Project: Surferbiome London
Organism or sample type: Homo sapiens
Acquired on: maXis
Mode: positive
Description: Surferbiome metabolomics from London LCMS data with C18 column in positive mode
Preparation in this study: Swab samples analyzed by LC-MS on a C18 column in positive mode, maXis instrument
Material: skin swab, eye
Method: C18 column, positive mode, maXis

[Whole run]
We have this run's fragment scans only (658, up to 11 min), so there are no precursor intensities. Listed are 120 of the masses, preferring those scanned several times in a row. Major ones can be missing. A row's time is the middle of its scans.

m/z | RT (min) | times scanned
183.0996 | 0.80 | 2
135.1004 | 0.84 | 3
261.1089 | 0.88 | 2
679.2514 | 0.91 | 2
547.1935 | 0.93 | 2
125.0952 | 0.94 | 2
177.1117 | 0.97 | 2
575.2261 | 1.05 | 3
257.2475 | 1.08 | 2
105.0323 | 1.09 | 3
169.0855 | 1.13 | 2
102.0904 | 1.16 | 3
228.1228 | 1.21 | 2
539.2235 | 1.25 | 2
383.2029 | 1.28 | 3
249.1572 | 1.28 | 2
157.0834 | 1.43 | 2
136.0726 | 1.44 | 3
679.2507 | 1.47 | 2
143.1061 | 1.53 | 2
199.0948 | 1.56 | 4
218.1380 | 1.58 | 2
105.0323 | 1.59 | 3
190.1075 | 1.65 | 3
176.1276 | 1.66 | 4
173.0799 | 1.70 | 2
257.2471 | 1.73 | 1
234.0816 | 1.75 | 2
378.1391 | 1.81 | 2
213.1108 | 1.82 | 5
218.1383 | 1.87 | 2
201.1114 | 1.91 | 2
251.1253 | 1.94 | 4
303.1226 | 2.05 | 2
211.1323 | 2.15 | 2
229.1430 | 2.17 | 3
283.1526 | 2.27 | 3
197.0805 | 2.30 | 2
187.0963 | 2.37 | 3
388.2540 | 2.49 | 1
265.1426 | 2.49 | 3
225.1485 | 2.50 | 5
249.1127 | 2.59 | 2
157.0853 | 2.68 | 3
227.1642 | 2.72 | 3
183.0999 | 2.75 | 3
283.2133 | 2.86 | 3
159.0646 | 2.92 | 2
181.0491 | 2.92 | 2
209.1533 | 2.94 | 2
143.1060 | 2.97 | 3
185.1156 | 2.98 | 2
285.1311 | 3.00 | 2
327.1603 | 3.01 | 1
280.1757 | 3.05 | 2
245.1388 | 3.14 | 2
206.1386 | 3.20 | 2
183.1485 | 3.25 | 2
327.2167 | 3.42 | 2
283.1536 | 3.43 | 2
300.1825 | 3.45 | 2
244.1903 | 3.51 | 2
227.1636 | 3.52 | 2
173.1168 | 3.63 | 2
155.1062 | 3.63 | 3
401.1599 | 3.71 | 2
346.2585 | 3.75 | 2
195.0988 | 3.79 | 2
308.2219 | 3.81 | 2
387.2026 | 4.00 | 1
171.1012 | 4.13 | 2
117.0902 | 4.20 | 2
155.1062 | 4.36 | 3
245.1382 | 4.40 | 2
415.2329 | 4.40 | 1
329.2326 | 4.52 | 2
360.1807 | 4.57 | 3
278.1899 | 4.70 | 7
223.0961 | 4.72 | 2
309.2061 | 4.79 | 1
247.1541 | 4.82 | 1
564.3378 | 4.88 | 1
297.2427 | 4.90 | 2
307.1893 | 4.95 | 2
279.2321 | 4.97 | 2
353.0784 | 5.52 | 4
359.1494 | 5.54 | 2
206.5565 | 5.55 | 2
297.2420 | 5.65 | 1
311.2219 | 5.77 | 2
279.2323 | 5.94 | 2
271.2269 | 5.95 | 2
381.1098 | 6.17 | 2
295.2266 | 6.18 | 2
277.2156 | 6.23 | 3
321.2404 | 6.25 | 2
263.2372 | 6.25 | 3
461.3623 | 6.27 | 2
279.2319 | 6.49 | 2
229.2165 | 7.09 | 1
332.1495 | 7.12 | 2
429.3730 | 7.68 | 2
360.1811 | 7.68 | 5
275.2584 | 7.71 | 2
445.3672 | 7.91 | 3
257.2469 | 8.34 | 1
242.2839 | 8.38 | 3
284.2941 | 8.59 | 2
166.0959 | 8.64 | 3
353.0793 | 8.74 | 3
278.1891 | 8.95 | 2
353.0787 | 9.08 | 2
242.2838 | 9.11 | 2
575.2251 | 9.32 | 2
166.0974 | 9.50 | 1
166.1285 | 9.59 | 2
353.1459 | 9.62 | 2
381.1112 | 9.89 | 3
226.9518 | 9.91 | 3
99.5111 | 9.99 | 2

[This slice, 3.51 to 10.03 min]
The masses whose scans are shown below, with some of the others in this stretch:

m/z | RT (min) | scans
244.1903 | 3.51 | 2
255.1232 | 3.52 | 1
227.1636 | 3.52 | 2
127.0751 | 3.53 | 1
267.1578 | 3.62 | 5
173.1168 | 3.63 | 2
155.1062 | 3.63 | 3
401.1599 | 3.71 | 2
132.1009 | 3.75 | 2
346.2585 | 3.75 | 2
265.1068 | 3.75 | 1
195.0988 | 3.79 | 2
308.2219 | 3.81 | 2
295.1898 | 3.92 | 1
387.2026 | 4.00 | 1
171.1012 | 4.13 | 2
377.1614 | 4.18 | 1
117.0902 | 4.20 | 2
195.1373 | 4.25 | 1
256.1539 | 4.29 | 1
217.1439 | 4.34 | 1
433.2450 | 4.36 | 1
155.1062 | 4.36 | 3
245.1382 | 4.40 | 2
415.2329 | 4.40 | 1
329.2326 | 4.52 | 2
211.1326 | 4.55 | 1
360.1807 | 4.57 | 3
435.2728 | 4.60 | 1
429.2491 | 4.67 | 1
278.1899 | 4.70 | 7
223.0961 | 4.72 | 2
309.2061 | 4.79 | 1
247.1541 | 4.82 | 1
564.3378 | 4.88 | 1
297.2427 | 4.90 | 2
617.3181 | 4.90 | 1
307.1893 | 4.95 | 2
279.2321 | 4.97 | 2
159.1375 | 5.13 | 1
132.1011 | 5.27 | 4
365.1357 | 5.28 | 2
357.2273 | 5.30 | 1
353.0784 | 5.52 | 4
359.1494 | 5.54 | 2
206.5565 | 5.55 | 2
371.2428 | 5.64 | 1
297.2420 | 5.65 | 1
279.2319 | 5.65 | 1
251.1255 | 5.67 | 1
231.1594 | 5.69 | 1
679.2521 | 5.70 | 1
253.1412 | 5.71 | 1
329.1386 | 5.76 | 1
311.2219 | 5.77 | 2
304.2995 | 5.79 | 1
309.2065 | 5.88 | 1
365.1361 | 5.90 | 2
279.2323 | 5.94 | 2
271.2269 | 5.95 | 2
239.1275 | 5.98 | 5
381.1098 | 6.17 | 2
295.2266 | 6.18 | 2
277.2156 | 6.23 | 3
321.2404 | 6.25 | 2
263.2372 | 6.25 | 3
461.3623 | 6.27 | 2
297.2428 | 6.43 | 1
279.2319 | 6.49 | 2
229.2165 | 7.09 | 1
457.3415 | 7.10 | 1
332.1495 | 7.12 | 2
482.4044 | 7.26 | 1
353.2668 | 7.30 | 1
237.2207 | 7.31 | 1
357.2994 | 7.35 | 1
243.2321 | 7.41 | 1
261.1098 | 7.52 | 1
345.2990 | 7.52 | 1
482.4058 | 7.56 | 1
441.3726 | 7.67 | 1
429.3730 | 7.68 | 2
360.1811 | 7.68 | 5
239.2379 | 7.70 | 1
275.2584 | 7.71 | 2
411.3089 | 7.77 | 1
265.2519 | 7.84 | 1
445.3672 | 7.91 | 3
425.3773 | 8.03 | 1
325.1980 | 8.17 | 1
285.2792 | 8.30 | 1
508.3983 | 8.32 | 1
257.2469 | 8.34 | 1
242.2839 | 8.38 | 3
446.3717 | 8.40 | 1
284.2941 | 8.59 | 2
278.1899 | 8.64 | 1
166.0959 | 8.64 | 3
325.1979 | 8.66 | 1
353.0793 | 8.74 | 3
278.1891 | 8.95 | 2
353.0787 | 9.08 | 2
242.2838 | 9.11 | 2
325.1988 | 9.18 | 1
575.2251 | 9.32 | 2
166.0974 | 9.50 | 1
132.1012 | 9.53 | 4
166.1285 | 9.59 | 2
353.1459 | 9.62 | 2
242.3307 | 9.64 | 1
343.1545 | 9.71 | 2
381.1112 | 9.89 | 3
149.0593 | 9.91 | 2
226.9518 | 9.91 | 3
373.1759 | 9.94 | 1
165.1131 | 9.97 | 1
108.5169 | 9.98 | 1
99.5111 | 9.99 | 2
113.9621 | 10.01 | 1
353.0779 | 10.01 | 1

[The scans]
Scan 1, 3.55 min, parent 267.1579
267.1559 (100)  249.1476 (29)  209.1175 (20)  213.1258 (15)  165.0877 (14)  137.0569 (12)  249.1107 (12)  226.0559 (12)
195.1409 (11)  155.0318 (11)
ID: Losses from the precursor: 3 H2O to 213.1258. Formula candidates: C15H23O4+, score 0.21.

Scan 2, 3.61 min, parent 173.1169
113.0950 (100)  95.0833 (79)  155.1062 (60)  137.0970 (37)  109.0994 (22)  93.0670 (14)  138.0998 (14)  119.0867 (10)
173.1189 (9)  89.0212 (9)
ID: Best ion formula, uncertain: C9H17O3+. This scan alone may not settle the call.

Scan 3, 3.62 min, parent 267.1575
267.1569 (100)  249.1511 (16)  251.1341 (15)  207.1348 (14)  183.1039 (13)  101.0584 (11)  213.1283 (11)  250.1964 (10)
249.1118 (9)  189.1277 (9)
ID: Best ion formula, uncertain: C15H23O4+. This scan alone may not settle the call.

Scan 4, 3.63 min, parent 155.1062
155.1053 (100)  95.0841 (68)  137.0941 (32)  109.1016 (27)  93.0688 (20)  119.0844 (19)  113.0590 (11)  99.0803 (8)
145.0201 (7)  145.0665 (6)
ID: C9H15O2+; most likely C9H14O2 as [M+H]+. No structure assigned.

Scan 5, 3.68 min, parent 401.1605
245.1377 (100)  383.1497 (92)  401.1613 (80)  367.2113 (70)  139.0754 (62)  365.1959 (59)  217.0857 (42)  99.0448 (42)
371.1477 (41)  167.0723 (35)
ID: Losses from the precursor: H2O to 383.1497, CH2O to 371.1477.

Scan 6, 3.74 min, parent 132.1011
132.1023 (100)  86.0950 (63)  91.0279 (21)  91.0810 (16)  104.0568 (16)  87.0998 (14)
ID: Best ion formula, uncertain: C6H14NO2+. This scan alone may not settle the call.

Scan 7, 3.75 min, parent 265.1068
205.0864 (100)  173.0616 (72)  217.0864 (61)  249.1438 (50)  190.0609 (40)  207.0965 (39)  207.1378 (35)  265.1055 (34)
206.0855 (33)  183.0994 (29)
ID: Best ion formula, uncertain: C14H17O5+. Much of the strong signal is not assigned to this ion.

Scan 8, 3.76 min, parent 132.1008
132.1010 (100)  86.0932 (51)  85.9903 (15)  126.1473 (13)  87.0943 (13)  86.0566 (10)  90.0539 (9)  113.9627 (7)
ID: Losses from the precursor: C3H6 to 90.0539. Low-mass fragments fit 90.0539 C3H8NO2+.

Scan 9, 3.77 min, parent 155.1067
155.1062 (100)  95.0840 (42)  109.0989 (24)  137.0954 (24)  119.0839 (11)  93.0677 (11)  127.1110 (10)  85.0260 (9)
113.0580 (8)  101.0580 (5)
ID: The ion is C9H15O2+. This scan alone may not settle the call.

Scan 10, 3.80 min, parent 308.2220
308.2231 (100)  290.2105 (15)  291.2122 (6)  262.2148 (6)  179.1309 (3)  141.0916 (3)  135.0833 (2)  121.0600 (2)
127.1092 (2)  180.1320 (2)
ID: Losses from the precursor: H2O to 290.2105, CH2O2 to 262.2148.

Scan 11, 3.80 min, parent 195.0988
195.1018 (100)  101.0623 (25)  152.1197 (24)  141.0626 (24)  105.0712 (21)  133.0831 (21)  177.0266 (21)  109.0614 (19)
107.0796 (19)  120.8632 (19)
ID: Unknown.

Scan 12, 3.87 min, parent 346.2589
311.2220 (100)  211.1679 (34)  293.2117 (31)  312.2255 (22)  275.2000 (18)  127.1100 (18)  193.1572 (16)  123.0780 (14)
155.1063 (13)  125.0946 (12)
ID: C18H36NO5+; most likely C18H32O5 as [M+NH4]+. No structure assigned. (p = 0.95).
Peaks:
125.0946: C8H13O+
155.1063: C9H15O2+
211.1679: C13H23O2+
275.2000: C18H27O2+
293.2117: C18H29O3+ (loss of 2 H2O + NH3)
311.2220: C18H31O4+ (loss of H2O + NH3)

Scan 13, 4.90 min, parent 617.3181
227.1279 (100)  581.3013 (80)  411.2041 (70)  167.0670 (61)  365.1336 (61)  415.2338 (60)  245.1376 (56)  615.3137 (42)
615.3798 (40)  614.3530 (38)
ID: Not annotated.

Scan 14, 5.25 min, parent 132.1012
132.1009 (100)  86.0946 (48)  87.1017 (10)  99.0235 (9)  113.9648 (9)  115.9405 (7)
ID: Best ion formula, uncertain: C6H14NO2+. This scan alone may not settle the call.

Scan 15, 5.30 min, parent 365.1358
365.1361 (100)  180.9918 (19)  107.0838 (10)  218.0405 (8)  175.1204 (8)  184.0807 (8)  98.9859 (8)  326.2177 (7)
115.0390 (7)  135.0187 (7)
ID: Best ion formula, uncertain: C20H22NaO5+. This scan alone may not settle the call.

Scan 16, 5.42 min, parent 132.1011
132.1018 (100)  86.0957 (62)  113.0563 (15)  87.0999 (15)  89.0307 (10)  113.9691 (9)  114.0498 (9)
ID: Best ion formula, uncertain: C6H14NO2+. This scan alone may not settle the call. (p = 0.89).
Candidates for C6H13NO2 [M+H]+, with the chance of each:
Leucine, CC(C)CC(N)C(=O)O: 0.15
Isoleucine, CCC(C)C(N)C(=O)O: 0.03
none of these: 0.82
Peaks:
86.0957: C5H12N+ (loss of CH2O2)
132.1018: C6H14NO2+ (precursor)

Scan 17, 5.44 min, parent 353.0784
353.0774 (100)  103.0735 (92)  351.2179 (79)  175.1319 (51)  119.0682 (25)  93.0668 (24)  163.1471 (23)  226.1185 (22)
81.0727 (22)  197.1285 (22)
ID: Tentatively 8-(3-chlorostyryl)caffeine, Cn1c(=O)c2c(nc(C=Cc3cccc(Cl)c3)n2C)n(C)c1=O or a related isomer (C16H15ClN4O2, [M+Na]+).

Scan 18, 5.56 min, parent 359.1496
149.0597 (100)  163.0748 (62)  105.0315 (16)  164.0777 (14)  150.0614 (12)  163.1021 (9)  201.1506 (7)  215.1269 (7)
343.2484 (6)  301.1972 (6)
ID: C20H23O6+; most likely C20H22O6 as [M+H]+. No structure assigned. (p = 0.80).
Candidates for C20H22O6 [M+H]+, with the chance of each:
Triethylene glycol dibenzoate, O=C(OCCOCCOCCOC(=O)c1ccccc1)c1ccccc1: 0.18
none of these: 0.82
Peaks:
149.0597: C9H9O2+
163.0748: C10H11O2+

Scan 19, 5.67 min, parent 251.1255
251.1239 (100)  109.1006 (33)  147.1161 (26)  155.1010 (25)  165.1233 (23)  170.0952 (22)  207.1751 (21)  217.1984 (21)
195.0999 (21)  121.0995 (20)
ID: Tentatively the lipid FA 12:2;O2 (C12H20O4, [M+Na]+).

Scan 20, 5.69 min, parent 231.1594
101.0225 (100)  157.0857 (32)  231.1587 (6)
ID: [M+H]+ of C12H22O4; best candidate, uncertain: Dibutyl succinate, CCCCOC(=O)CCC(=O)OCCCC. This scan alone may not settle the call. (p = 0.70).
Candidates for C12H22O4 [M+H]+, with the chance of each:
Dibutyl succinate, CCCCOC(=O)CCC(=O)OCCCC: 0.70
none of these: 0.30
Peaks:
101.0225: C4H5O3+
157.0857: C8H13O3+ (loss of C4H10O)
231.1587: C12H23O4+ (precursor)

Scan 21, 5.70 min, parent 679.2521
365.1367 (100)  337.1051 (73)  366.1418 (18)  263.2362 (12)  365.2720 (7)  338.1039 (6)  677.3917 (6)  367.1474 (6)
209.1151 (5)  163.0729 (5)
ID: Best ion formula, uncertain: C38H40NaO10+. Another ion of the same compound would help confirm this. (p = 0.53).
Peaks:
163.0729: C8H12NaO2+
263.2362: C18H31O+

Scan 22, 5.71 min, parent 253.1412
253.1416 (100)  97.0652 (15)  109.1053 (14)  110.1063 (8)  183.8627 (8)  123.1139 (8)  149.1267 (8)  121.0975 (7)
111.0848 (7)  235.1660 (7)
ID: Comes out with scan 20, and the two masses fit one molecule, C12H22O4, as [M+H]+ there and [M+Na]+ here. Going by this scan only: Tentatively Dodecanedioic acid, O=C(O)CCCCCCCCCCC(=O)O or a related isomer (C12H22O4, [M+Na]+).

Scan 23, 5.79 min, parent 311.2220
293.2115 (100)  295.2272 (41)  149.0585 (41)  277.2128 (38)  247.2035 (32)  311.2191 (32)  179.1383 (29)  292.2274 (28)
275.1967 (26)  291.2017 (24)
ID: C18H31O4+; most likely C18H30O4 as [M+H]+. No structure assigned. Much of the strong signal is not assigned to this ion.

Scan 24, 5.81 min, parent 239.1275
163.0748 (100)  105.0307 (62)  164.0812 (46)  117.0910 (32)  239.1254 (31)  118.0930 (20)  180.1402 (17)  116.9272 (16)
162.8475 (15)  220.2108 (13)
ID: The ion is C13H19O4+. Much of the strong signal is not assigned to this ion.

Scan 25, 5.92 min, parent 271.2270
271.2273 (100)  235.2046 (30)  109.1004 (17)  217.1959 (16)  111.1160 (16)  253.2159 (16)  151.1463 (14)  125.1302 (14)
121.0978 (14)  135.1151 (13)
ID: The ion is C16H31O3+.

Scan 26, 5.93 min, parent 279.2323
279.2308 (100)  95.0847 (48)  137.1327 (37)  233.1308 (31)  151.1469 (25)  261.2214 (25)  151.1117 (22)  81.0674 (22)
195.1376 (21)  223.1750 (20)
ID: Tentatively the lipid FA 18:2;O (C18H32O3, [M+H-H2O]+).

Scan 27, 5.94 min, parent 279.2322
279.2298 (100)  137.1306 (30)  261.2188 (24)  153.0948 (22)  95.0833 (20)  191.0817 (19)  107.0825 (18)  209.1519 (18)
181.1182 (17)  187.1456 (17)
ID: Best ion formula, uncertain: C18H31O2+. Much of the strong signal is not assigned to this ion.

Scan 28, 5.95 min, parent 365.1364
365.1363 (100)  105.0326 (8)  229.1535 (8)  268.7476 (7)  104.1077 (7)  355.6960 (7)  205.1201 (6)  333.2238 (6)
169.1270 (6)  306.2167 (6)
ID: The ion is C20H22NaO5+. Another ion of the same compound would help confirm this.

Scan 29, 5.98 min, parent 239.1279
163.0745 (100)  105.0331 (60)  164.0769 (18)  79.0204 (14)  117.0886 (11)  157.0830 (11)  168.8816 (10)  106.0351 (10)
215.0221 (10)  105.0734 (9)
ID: C13H19O4+; most likely C13H18O4 as [M+H]+. No structure assigned. This scan alone may not settle the call. (p = 0.93).
Candidates for C13H18O4 [M+H]+, with the chance of each:
1-(2-hydroxypropoxy)propan-2-yl benzoate, CC(O)COCC(C)OC(=O)c1ccccc1: 0.17
1-(1-hydroxypropan-2-yloxy)propan-2-yl benzoate, CC(CO)OCC(C)OC(=O)c1ccccc1: 0.08
2-(2-hydroxypropoxy)propyl benzoate, CC(O)COC(C)COC(=O)c1ccccc1: 0.08
3-(3-hydroxypropoxy)propyl benzoate, O=C(OCCCOCCCO)c1ccccc1: 0.05
2-(1-hydroxypropan-2-yloxy)propyl benzoate, CC(CO)OC(C)COC(=O)c1ccccc1: 0.04
none of these: 0.58
Peaks:
105.0331: C7H5O+
163.0745: C10H11O2+ (loss of C3H8O2)

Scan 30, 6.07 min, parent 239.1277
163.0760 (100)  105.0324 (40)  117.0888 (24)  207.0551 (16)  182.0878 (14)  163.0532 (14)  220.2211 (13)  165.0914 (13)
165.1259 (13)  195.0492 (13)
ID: C13H19O4+; most likely C13H18O4 as [M+H]+. No structure assigned.

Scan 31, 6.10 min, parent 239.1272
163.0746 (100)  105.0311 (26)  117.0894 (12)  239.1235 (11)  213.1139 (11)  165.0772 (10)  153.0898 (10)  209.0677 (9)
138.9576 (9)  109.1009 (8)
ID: C13H19O4+; most likely C13H18O4 as [M+H]+. No structure assigned. (p = 0.78).
Candidates for C13H18O4 [M+H]+, with the chance of each:
1-(2-hydroxypropoxy)propan-2-yl benzoate, CC(O)COCC(C)OC(=O)c1ccccc1: 0.27
1-(1-hydroxypropan-2-yloxy)propan-2-yl benzoate, CC(CO)OCC(C)OC(=O)c1ccccc1: 0.07
none of these: 0.66
Peaks:
109.1009: C8H13+
153.0898: C9H13O2+ (loss of C4H6O2)
163.0746: C10H11O2+ (loss of C3H8O2)

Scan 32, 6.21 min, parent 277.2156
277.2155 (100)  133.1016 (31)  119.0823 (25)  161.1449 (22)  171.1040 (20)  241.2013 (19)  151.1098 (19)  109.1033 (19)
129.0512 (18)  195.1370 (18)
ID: The ion is C18H29O2+. This scan alone may not settle the call. Much of the strong signal is not assigned to this ion.

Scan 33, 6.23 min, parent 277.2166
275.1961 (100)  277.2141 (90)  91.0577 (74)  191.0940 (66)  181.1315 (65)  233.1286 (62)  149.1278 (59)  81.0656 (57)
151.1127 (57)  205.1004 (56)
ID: Best ion formula, uncertain: C18H29O2+. Much of the strong signal is not assigned to this ion.

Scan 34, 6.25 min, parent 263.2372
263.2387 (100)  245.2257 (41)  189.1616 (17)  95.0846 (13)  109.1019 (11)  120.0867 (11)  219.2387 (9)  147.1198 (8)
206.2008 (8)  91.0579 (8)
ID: Losses from the precursor: H2O to 245.2257. Low-mass fragments fit 95.0846 C7H11+.

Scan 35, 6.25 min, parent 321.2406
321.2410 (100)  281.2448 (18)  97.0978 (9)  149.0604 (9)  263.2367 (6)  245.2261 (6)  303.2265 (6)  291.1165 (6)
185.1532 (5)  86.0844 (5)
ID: Unknown.

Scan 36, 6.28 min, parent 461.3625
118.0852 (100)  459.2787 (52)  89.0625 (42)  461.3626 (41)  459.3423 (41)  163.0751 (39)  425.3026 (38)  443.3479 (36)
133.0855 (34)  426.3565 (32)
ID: Best ion formula, uncertain: C29H49O4+. Much of the strong signal is not assigned to this ion.

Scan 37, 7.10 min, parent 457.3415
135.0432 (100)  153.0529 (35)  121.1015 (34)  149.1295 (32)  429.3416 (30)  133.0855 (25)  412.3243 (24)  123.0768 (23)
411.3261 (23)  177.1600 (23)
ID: Low-mass fragments fit 121.1015 C9H13+.

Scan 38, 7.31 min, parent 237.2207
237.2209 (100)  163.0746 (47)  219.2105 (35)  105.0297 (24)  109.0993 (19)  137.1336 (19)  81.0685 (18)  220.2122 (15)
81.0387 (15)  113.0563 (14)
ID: The ion is C16H29O+. This scan alone may not settle the call. Much of the strong signal is not assigned to this ion.

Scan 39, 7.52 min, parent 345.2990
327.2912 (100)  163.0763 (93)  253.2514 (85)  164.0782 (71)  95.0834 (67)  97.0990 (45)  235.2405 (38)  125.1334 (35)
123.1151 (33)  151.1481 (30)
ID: Best ion formula, uncertain: C20H41O4+. Much of the strong signal is not assigned to this ion.

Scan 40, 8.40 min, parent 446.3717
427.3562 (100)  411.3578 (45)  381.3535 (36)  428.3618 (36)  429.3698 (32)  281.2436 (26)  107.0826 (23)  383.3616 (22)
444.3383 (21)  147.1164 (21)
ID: Best ion formula, uncertain: C29H49O3+. What was isolated is the M+1 isotope of that ion.

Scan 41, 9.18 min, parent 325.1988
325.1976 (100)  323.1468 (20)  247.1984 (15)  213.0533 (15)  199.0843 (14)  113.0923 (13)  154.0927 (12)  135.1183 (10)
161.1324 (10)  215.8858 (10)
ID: Best ion formula, uncertain: C16H30NaO5+. This scan alone may not settle the call.

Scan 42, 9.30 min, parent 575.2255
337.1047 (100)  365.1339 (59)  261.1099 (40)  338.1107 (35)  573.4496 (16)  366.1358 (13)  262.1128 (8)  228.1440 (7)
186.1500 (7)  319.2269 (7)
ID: Best ion formula, uncertain: C31H36NaO9+. This scan alone may not settle the call. (p = 0.61).
Peaks:
319.2269: C20H31O3+
365.1339: C20H22NaO5+

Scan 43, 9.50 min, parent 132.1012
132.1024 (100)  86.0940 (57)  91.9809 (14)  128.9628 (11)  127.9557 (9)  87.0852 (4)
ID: The ion is C6H14NO2+. This scan alone may not settle the call.

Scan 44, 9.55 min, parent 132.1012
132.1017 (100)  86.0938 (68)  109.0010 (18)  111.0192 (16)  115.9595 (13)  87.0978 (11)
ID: The ion is C6H14NO2+. This scan alone may not settle the call.

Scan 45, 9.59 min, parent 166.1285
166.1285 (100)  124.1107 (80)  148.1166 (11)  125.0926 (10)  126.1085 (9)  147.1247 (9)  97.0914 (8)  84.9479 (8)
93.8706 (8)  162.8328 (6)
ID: Losses from the precursor: H2O to 148.1166.

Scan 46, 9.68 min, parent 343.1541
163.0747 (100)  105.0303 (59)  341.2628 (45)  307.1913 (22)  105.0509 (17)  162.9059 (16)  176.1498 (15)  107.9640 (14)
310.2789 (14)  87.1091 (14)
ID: Tentatively Di(propylene glycol) dibenzoate, CC(COCC(C)OC(=O)c1ccccc1)OC(=O)c1ccccc1 or a related isomer (C20H22O5, [M+H]+). Much of the strong signal is not assigned to this ion.

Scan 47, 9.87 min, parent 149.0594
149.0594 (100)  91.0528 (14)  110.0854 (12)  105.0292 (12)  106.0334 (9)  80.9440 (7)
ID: C9H9O2+; most likely C9H8O2 as [M+H]+. No structure assigned.

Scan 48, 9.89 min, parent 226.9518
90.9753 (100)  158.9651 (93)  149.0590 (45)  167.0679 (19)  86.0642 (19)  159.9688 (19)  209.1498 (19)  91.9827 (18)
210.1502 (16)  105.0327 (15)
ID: Likely salt cluster ion. This scan alone may not settle the call. (p = 0.95)

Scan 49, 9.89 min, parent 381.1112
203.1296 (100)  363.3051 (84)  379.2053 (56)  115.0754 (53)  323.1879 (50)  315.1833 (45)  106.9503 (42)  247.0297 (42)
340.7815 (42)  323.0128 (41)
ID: Low-mass fragments fit 115.0754 C6H11O2+.

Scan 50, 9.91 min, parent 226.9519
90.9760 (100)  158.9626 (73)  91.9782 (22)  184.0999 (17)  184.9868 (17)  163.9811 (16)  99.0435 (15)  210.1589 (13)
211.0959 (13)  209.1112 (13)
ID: Likely salt cluster ion. This scan alone may not settle the call. (p = 0.95)

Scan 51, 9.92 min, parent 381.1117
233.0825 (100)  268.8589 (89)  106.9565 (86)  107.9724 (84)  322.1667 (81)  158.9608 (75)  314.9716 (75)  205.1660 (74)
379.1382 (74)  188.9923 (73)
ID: Not annotated.

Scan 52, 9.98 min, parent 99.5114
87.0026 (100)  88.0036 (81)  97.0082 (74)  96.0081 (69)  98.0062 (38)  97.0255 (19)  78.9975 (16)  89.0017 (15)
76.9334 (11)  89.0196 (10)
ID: Unassigned.

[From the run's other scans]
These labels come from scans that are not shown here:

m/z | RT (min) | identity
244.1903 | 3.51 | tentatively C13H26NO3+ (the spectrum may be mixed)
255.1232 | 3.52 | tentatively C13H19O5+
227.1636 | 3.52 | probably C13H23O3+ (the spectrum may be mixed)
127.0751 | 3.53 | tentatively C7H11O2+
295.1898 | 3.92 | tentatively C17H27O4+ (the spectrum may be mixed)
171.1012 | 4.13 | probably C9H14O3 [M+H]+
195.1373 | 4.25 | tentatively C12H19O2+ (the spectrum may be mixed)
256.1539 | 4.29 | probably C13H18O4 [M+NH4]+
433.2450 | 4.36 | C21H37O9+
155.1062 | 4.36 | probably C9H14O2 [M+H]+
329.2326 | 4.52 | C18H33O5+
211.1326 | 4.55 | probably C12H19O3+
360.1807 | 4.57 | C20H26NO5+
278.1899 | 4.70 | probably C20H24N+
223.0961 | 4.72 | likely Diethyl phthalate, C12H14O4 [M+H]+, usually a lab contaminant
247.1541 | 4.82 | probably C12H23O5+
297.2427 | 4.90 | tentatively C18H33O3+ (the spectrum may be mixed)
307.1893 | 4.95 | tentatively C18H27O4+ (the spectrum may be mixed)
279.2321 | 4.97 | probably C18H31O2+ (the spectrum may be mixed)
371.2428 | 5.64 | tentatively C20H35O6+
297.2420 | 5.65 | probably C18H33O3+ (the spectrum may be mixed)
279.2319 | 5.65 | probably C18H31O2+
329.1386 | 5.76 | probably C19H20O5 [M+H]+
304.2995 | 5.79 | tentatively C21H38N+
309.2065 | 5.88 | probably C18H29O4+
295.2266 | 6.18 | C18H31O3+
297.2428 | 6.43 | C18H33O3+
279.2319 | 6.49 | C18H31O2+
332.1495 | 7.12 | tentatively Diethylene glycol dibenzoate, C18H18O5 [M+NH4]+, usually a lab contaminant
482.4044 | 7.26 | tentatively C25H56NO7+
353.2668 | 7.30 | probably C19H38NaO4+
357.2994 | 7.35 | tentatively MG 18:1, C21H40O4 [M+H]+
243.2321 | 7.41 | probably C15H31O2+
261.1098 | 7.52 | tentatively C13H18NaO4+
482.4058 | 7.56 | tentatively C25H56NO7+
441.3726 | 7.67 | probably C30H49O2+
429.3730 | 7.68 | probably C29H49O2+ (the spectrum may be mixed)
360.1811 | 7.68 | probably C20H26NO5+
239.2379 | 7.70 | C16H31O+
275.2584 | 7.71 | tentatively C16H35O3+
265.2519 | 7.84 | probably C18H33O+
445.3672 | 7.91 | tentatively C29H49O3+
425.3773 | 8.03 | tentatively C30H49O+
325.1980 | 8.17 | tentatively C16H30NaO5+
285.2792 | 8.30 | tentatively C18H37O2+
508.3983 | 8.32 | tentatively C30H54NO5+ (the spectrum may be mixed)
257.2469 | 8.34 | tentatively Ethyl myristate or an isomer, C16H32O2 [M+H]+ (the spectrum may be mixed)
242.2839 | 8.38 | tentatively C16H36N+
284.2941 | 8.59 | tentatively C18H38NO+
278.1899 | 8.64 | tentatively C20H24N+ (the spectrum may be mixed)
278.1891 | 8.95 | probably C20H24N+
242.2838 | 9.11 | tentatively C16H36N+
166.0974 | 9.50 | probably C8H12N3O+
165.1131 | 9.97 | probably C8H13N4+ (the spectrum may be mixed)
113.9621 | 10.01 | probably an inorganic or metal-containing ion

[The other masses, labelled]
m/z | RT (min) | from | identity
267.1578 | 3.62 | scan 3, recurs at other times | tentatively C15H23O4+ (perhaps background, or a peak's tail)
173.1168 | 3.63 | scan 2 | tentatively C9H17O3+
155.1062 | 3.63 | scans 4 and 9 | probably C9H14O2 [M+H]+
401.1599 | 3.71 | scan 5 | not assigned
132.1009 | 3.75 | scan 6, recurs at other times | tentatively C6H14NO2+ (perhaps background, or a peak's tail)
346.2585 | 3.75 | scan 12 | probably C18H32O5 [M+NH4]+
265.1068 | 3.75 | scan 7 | tentatively C14H17O5+ (the spectrum may be mixed)
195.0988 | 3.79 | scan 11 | not assigned
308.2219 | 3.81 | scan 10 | not assigned
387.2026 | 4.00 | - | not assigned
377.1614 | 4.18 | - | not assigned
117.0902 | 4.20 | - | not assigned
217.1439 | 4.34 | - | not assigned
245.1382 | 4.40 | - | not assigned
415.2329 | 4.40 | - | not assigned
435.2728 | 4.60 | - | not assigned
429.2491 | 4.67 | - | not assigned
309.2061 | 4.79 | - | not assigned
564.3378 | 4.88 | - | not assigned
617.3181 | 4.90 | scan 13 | not assigned
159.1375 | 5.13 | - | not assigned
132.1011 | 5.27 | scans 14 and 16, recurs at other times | tentatively C6H14NO2+ (perhaps background, or a peak's tail)
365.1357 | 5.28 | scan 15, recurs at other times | tentatively C20H22NaO5+ (perhaps background, or a peak's tail)
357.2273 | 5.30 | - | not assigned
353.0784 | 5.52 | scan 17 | tentatively 8-(3-chlorostyryl)caffeine or an isomer, C16H15ClN4O2 [M+Na]+
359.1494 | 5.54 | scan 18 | probably C20H22O6 [M+H]+
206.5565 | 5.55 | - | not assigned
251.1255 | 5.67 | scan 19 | tentatively FA 12:2;O2, C12H20O4 [M+Na]+
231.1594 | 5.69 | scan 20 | tentatively Dibutyl succinate, C12H22O4 [M+H]+, usually a lab contaminant
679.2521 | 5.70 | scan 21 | tentatively C38H40NaO10+
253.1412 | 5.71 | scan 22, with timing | tentatively Dodecanedioic acid or an isomer, C12H22O4 [M+Na]+, though it may just be [M+Na]+ of the molecule that gives 231.1594 (tentatively Dibutyl succinate), usually a lab contaminant
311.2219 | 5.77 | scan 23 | probably C18H30O4 [M+H]+ (the spectrum may be mixed)
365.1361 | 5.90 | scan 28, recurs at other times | probably C20H22NaO5+ (perhaps background, or a peak's tail)
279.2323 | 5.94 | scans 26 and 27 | tentatively FA 18:2;O, C18H32O3 [M+H-H2O]+
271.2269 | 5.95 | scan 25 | probably C16H31O3+
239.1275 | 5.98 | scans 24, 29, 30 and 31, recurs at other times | probably C13H18O4 [M+H]+ (perhaps background, or a peak's tail)
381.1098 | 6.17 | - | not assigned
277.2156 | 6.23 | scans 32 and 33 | probably C18H29O2+ (the spectrum may be mixed)
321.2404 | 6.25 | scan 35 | not assigned
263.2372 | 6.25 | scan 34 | not assigned
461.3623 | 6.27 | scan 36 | tentatively C29H49O4+ (the spectrum may be mixed)
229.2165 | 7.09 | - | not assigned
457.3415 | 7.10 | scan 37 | not assigned
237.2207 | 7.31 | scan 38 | probably C16H29O+ (the spectrum may be mixed)
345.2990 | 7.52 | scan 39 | tentatively C20H41O4+ (the spectrum may be mixed)
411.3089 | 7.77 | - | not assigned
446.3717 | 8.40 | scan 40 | perhaps an isotope peak of C29H49O3+
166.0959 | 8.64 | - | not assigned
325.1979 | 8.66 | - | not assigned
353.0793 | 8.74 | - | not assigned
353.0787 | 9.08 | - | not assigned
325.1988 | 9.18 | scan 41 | tentatively C16H30NaO5+
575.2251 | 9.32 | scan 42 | tentatively C31H36NaO9+
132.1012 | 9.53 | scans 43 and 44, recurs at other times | probably C6H14NO2+ (perhaps background, or a peak's tail)
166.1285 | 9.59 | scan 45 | not assigned
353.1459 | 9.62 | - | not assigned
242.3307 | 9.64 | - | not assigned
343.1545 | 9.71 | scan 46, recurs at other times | tentatively Di(propylene glycol) dibenzoate or an isomer, C20H22O5 [M+H]+ (the spectrum may be mixed), usually a lab contaminant (perhaps background, or a peak's tail)
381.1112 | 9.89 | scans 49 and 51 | not assigned
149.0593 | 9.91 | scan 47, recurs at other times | probably C9H8O2 [M+H]+ (perhaps background, or a peak's tail)
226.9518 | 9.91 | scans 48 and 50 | probably a salt cluster ion
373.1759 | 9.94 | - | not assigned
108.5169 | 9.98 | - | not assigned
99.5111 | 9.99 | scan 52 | not assigned
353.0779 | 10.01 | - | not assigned